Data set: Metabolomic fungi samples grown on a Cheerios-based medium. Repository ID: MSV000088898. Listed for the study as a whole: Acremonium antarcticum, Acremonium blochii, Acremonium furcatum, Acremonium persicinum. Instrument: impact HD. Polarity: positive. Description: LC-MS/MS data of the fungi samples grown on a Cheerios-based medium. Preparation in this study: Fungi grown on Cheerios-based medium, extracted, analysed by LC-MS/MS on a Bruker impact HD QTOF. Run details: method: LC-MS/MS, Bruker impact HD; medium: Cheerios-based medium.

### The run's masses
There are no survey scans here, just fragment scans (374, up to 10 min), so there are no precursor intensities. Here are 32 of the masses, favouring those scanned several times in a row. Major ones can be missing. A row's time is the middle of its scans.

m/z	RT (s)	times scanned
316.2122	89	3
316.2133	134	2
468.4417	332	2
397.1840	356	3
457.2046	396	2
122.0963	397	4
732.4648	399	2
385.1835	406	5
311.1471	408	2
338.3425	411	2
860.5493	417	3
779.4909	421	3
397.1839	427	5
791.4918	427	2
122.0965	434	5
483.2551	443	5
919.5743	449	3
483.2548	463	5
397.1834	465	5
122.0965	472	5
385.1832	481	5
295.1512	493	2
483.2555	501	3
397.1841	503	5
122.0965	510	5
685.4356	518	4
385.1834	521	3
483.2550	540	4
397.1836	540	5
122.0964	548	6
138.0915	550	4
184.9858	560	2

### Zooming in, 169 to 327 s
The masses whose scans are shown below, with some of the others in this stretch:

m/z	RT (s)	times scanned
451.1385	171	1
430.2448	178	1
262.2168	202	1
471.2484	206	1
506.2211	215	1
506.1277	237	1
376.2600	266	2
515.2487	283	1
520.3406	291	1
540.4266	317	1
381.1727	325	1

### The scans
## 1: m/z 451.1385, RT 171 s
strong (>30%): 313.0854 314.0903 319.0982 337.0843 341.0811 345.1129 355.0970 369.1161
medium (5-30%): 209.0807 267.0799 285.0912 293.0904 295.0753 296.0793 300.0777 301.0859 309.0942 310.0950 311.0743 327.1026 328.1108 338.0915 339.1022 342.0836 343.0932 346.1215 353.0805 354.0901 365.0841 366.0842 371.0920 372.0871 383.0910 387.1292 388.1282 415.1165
Ion formula probably C25H23O8+.
Assigned peaks: 415.1165 C25H19O6+ (2 H2O lost) | 383.0910 C24H15O5+ | 371.0920 C23H15O5+ | 355.0970 C23H15O4+ | 353.0805 C23H13O4+ | 345.1129 C22H17O4+ | 343.0932 C22H15O4+ | 341.0811 C22H13O4+ | 339.1022 C23H15O3+ | 337.0843 C23H13O3+ | 327.1026 C22H15O3+ | 319.0982 C20H15O4+ | 313.0854 C21H13O3+ | 311.0743 C14H15O8+ | 309.0942 C15H17O7+ | 301.0859 C20H13O3+ | 285.0912 C20H13O2+ | 267.0799 C20H11O+

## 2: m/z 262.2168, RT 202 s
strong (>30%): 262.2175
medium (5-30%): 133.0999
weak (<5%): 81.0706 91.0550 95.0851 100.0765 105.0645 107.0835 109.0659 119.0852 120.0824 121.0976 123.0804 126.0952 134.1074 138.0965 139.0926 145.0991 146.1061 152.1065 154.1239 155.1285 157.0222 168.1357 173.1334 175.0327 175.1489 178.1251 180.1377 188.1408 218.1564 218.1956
Ion C17H28NO+, likely [M+H]+ of C17H27NO; structure open.
Assigned peaks: 262.2175 precursor | 180.1377 C11H18NO+ (C6H10 lost) | 175.1489 C13H19+ (C4H9NO lost) | 173.1334 C13H17+ (C4H11NO lost) | 152.1065 C9H14NO+ | 133.0999 C10H13+ | 123.0804 C8H11O+ | 119.0852 C9H11+ | 100.0765 C5H10NO+ | 95.0851 C7H11+ | 91.0550 C7H7+ | 81.0706 C6H9+
Possible structures for C17H27NO [M+H]+ (probability): Cryptophorine, CCC=CC=CC=CC=CC1CCC(O)C(C)N1C, p=0.21 | other, p=0.79

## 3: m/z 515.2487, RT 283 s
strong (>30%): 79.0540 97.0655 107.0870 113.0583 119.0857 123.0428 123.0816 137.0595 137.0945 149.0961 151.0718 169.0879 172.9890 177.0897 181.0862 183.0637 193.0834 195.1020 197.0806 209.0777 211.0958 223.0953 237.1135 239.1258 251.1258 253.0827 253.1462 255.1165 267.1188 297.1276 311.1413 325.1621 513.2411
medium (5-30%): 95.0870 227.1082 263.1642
Ion formula probably C21H35N6O9+. This spectrum alone may not be enough to confirm it.
Assigned peaks: 263.1642 C16H23O3+ | 223.0953 C12H15O4+ | 193.0834 C7H9N6O+ | 183.0637 C9H11O4+ | 177.0897 C11H13O2+ | 149.0961 C10H13O+ | 119.0857 C9H11+ | 97.0655 C6H9O+ | 79.0540 C6H7+

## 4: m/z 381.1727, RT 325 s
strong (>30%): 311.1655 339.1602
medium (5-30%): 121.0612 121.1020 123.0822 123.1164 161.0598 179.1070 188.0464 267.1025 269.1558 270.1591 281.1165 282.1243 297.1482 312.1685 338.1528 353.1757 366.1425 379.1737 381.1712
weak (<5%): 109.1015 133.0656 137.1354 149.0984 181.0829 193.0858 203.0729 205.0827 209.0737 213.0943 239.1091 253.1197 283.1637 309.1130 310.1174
Ion C23H25O5+, likely [M+H]+ of C23H24O5; structure open.
Assigned peaks: 381.1712 precursor | 353.1757 C22H25O4+ (CO lost) | 339.1602 C21H23O4+ (C2H2O lost) | 311.1655 C20H23O3+ (C3H2O2 lost) | 309.1130 C19H17O4+ (C4H8O lost) | 297.1482 C19H21O3+ (C4H4O2 lost) | 281.1165 C18H17O3+ | 267.1025 C17H15O3+ | 253.1197 C17H17O2+ | 193.0858 C11H13O3+ | 179.1070 C11H15O2+ | 161.0598 C10H9O2+ | 123.1164 C9H15+ | 121.1020 C9H13+ | 109.1015 C8H13+
Possible structures for C23H24O5 [M+H]+ (probability): rotiorin, CCC(C)C=C(C)C=CC1=CC2=CC3=C(C(C)=O)C(=O)OC3(C)C(=O)C2=CO1, p=0.35 | CCC(C)C=C(C)C=CC1=CC2=CC(=O)C3(C)OC(=O)C(C(C)=O)=C3C2=CO1, p=0.20 | other, p=0.45

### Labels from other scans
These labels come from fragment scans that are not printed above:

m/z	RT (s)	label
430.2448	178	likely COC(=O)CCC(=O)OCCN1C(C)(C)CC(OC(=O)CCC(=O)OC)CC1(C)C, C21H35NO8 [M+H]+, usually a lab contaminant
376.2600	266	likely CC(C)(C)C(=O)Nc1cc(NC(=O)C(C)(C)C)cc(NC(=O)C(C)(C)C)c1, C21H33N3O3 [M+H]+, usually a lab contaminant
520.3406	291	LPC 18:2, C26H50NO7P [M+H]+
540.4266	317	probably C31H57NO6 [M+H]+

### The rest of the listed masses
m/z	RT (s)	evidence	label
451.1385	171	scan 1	tentatively C25H23O8+
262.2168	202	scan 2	probably C17H27NO [M+H]+
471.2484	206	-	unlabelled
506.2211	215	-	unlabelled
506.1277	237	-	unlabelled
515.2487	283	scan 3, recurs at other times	tentatively C21H35N6O9+ (perhaps background, or a peak's tail)
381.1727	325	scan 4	probably C23H24O5 [M+H]+